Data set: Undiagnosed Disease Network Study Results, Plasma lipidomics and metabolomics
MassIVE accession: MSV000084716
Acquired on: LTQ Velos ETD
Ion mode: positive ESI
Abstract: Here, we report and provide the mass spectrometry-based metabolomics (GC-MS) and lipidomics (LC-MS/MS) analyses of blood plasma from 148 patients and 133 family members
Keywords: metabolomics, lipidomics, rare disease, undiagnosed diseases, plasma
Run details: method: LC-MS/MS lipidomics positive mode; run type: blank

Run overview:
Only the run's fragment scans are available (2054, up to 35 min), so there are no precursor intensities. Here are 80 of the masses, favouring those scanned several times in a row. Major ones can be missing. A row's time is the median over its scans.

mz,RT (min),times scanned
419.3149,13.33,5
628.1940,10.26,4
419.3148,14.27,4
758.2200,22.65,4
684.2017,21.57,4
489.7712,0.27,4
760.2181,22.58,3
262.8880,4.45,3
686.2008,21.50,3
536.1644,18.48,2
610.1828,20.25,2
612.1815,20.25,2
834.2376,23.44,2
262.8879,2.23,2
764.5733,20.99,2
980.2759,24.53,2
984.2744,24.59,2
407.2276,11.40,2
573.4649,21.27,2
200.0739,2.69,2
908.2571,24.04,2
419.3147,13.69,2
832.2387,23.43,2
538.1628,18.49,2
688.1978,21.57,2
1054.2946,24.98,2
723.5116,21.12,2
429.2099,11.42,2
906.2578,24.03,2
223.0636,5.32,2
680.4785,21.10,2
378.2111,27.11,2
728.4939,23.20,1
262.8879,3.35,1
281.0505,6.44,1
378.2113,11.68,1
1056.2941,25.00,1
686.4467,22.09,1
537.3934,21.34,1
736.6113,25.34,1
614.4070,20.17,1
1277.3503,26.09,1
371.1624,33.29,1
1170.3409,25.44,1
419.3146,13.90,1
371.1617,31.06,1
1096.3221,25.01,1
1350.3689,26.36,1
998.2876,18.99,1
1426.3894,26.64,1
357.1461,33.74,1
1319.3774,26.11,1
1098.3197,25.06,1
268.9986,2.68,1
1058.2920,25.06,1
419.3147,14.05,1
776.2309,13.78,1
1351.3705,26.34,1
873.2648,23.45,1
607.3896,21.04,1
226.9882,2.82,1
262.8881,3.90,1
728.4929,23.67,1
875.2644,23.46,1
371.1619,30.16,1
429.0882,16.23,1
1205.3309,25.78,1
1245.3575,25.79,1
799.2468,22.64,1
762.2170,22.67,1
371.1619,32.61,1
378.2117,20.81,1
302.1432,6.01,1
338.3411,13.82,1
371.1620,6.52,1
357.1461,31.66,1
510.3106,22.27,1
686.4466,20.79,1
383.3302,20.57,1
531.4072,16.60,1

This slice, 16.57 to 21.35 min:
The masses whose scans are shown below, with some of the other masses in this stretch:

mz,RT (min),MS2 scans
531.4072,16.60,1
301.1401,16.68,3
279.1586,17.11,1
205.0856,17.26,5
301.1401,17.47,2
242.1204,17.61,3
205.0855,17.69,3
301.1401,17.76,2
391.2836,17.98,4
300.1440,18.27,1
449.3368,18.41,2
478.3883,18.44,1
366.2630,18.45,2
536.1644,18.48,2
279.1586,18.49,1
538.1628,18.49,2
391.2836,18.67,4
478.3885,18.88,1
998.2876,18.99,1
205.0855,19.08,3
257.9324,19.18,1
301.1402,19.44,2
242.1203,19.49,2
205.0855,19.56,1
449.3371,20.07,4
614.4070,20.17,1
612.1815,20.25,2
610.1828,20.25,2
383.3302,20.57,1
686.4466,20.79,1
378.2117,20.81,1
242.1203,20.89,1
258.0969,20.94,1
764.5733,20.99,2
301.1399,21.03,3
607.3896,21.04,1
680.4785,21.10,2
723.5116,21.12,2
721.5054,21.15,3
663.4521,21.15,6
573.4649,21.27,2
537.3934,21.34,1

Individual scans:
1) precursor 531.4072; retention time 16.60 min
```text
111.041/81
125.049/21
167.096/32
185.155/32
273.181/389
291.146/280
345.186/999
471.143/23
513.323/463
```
Best ion formula, uncertain: C30H59O5S+. This scan alone may not settle the call. Some main peaks are unassigned, so the spectrum may be mixed.

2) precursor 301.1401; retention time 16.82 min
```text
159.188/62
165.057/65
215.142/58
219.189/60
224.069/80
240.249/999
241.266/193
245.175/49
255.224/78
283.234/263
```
Composition C16H22NaO4+; not identified further. Another ion of the same compound would help confirm this.

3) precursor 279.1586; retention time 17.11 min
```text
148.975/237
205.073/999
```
Composition C16H23O4+; not identified further. This scan alone may not settle the call. Some main peaks are unassigned, so the spectrum may be mixed.

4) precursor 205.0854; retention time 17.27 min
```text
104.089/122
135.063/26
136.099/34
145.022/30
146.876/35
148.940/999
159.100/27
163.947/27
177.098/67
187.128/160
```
Best ion formula, uncertain: C12H13O3+. This scan alone may not settle the call. Some main peaks are unassigned, so the spectrum may be mixed.

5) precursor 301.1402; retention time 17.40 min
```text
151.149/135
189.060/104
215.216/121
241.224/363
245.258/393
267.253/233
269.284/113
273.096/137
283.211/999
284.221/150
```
Composition C16H22NaO4+; not identified further. Another ion of the same compound would help confirm this.

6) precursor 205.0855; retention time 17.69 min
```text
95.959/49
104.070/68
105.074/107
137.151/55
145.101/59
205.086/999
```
Best ion formula, uncertain: C12H13O3+. This scan alone may not settle the call.

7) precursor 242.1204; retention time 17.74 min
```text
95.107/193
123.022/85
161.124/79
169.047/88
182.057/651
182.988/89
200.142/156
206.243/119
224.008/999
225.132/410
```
Best ion formula, uncertain: C12H20NO2S+. This scan alone may not settle the call. Some main peaks are unassigned, so the spectrum may be mixed.

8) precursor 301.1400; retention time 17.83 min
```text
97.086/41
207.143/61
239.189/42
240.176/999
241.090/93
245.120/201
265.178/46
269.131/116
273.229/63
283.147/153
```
Composition C16H22NaO4+; not identified further. Another ion of the same compound would help confirm this.

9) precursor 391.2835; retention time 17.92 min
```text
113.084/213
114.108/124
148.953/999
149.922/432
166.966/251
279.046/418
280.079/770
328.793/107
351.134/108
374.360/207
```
Best ion formula, uncertain: C24H39O4+. This scan alone may not settle the call. Some main peaks are unassigned, so the spectrum may be mixed.

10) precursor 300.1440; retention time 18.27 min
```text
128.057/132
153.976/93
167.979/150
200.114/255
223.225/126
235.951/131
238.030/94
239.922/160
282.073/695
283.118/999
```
Losses from the precursor: NH3 to 283.118.

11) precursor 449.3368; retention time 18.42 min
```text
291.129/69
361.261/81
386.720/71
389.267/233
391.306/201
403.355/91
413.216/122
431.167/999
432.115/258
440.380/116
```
Best ion formula, uncertain: C26H45N2O4+. This scan alone may not settle the call. Some main peaks are unassigned, so the spectrum may be mixed.

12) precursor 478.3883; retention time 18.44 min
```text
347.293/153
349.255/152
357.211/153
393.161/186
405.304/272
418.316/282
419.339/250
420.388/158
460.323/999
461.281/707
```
Best ion formula, uncertain: C29H52NO4+. Some main peaks are unassigned, so the spectrum may be mixed.

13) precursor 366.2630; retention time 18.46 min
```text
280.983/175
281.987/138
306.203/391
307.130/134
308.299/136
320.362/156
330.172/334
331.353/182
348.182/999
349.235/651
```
Best ion formula, uncertain: C21H36NO4+. Some main peaks are unassigned, so the spectrum may be mixed.

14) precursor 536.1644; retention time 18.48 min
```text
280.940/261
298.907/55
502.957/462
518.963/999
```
Likely siloxane background ion. This scan alone may not settle the call. Estimated probability 0.93.

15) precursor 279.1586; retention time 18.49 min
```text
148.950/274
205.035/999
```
Composition C16H23O4+; not identified further. This scan alone may not settle the call. Some main peaks are unassigned, so the spectrum may be mixed.

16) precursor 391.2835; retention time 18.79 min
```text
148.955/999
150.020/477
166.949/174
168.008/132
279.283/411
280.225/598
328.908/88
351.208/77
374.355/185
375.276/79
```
Best ion formula, uncertain: C24H39O4+. This scan alone may not settle the call. Some main peaks are unassigned, so the spectrum may be mixed.

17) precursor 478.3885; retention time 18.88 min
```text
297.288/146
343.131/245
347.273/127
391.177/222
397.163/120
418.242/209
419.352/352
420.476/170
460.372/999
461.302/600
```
Best ion formula, uncertain: C29H52NO4+.

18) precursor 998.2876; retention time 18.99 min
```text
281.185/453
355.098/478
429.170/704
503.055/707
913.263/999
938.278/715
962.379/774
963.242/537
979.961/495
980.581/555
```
Likely siloxane background ion. This scan alone may not settle the call. Estimated probability 0.92.

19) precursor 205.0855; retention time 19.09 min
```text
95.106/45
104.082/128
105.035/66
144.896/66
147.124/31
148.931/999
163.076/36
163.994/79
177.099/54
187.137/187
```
Best ion formula, uncertain: C12H13O3+. This scan alone may not settle the call. Some main peaks are unassigned, so the spectrum may be mixed.

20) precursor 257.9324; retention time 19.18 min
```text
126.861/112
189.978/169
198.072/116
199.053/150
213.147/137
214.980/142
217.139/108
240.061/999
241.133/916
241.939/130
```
Unknown.

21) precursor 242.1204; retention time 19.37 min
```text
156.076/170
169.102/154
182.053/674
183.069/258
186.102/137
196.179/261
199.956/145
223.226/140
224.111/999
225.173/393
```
Best ion formula, uncertain: C12H20NO2S+. Some main peaks are unassigned, so the spectrum may be mixed.

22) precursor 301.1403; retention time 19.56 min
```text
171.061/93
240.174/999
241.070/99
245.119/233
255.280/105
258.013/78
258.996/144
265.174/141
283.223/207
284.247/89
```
Composition C16H22NaO4+; not identified further. Another ion of the same compound would help confirm this.

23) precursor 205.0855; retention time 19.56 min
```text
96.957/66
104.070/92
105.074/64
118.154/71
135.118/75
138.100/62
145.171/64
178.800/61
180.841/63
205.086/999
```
Best ion formula, uncertain: C12H13O3+. This scan alone may not settle the call.

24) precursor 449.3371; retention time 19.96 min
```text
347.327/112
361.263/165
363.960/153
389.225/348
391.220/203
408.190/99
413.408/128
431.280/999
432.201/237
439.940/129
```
Best ion formula, uncertain: C26H45N2O4+. This scan alone may not settle the call. Some main peaks are unassigned, so the spectrum may be mixed.

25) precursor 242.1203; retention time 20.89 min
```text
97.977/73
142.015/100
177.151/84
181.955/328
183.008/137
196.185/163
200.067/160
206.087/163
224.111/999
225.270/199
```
Best ion formula, uncertain: C12H20NO2S+. Some main peaks are unassigned, so the spectrum may be mixed.

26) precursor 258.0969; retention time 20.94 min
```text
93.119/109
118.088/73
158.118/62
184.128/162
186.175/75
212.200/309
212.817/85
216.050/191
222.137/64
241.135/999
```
Losses from the precursor: C3H6 to 216.050. Low-mass fragments fit 158.118 C8H16NO2+.

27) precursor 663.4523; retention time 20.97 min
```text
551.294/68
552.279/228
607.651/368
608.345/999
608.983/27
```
Composition C42H64O4P+; not identified further. This scan alone may not settle the call. Some main peaks are unassigned, so the spectrum may be mixed.

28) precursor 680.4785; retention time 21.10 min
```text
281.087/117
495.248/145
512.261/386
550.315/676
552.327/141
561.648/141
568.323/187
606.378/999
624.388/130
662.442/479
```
Best ion formula, uncertain: C42H67NO4P+. Another ion of the same compound would help confirm this.

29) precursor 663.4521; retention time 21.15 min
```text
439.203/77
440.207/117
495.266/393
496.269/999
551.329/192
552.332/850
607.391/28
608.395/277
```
Likely Tris(2,4-di-tert-butylphenyl)phosphate, CC(C)(C)c1ccc(OP(=O)(Oc2ccc(C(C)(C)C)cc2C(C)(C)C)Oc2ccc(C(C)(C)C)cc2C(C)(C)C)c(C(C)(C)C)c1 (C42H63O4P, [M+H]+). Estimated probability 0.82. Class: Organic phosphoric acids and derivatives.
Chance of each structure for C42H63O4P [M+H]+:
Tris(2,4-di-tert-butylphenyl)phosphate, CC(C)(C)c1ccc(OP(=O)(Oc2ccc(C(C)(C)C)cc2C(C)(C)C)Oc2ccc(C(C)(C)C)cc2C(C)(C)C)c(C(C)(C)C)c1 0.82
other 0.18
Annotated peaks:
439.203 = C26H32O4P+
495.266 = C30H40O4P+
551.329 = C34H48O4P+
552.332 = C34H49O4P+•
608.395 = C38H57O4P+•

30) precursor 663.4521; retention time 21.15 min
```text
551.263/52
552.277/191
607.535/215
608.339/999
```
Composition C42H64O4P+; not identified further. This scan alone may not settle the call. Some main peaks are unassigned, so the spectrum may be mixed.

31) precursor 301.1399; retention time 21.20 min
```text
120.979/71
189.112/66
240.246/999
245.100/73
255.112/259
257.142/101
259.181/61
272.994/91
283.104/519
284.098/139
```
Composition C16H22NaO4+; not identified further. Another ion of the same compound would help confirm this.

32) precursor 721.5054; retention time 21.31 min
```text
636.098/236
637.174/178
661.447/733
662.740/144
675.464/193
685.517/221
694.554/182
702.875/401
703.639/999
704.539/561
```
Best ion formula, uncertain: C38H73O12+. This scan alone may not settle the call.

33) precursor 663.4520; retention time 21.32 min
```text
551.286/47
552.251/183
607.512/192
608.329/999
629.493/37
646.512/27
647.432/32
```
Composition C42H64O4P+; not identified further. This scan alone may not settle the call. Some main peaks are unassigned, so the spectrum may be mixed.

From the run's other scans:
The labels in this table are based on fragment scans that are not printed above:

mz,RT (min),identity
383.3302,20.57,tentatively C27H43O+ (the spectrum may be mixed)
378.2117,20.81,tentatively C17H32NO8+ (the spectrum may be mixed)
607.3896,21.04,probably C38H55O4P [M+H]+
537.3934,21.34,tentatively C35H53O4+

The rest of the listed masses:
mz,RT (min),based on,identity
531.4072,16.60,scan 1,tentatively C30H59O5S+ (the spectrum may be mixed)
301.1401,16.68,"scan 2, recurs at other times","probably C16H22NaO4+ (perhaps background, or a peak's tail)"
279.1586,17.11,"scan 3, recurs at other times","probably C16H23O4+ (the spectrum may be mixed) (perhaps background, or a peak's tail)"
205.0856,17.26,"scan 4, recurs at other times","tentatively C12H13O3+ (the spectrum may be mixed) (perhaps background, or a peak's tail)"
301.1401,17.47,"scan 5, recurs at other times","probably C16H22NaO4+ (perhaps background, or a peak's tail)"
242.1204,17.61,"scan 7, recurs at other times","tentatively C12H20NO2S+ (the spectrum may be mixed) (perhaps background, or a peak's tail)"
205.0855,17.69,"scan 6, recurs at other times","tentatively C12H13O3+ (perhaps background, or a peak's tail)"
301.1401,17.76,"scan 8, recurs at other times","probably C16H22NaO4+ (perhaps background, or a peak's tail)"
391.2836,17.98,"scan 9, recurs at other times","tentatively C24H39O4+ (the spectrum may be mixed) (perhaps background, or a peak's tail)"
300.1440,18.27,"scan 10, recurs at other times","unknown (perhaps background, or a peak's tail)"
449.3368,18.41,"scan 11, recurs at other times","tentatively C26H45N2O4+ (the spectrum may be mixed) (perhaps background, or a peak's tail)"
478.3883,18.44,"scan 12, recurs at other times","tentatively C29H52NO4+ (the spectrum may be mixed) (perhaps background, or a peak's tail)"
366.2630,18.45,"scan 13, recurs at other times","tentatively C21H36NO4+ (the spectrum may be mixed) (perhaps background, or a peak's tail)"
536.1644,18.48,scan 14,probably a siloxane background ion
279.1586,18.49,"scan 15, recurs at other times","probably C16H23O4+ (the spectrum may be mixed) (perhaps background, or a peak's tail)"
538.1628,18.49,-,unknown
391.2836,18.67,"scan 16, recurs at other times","tentatively C24H39O4+ (the spectrum may be mixed) (perhaps background, or a peak's tail)"
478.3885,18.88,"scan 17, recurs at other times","tentatively C29H52NO4+ (perhaps background, or a peak's tail)"
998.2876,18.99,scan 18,probably a siloxane background ion
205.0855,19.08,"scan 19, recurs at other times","tentatively C12H13O3+ (the spectrum may be mixed) (perhaps background, or a peak's tail)"
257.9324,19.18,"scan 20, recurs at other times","unknown (perhaps background, or a peak's tail)"
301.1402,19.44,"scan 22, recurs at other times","probably C16H22NaO4+ (perhaps background, or a peak's tail)"
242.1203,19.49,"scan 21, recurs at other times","tentatively C12H20NO2S+ (the spectrum may be mixed) (perhaps background, or a peak's tail)"
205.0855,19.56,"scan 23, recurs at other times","tentatively C12H13O3+ (perhaps background, or a peak's tail)"
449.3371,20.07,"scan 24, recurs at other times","tentatively C26H45N2O4+ (the spectrum may be mixed) (perhaps background, or a peak's tail)"
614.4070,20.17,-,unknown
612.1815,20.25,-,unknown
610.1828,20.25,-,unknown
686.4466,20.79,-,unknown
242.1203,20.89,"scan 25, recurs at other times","tentatively C12H20NO2S+ (the spectrum may be mixed) (perhaps background, or a peak's tail)"
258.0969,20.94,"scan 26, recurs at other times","unknown (perhaps background, or a peak's tail)"
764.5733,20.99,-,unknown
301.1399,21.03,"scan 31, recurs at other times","probably C16H22NaO4+ (perhaps background, or a peak's tail)"
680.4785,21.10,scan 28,tentatively C42H67NO4P+
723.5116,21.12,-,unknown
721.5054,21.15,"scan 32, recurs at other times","tentatively C38H73O12+ (perhaps background, or a peak's tail)"
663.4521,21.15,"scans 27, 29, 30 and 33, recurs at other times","likely Tris(2,4-di-tert-butylphenyl)phosphate, C42H63O4P [M+H]+, usually a lab contaminant (perhaps background, or a peak's tail)"
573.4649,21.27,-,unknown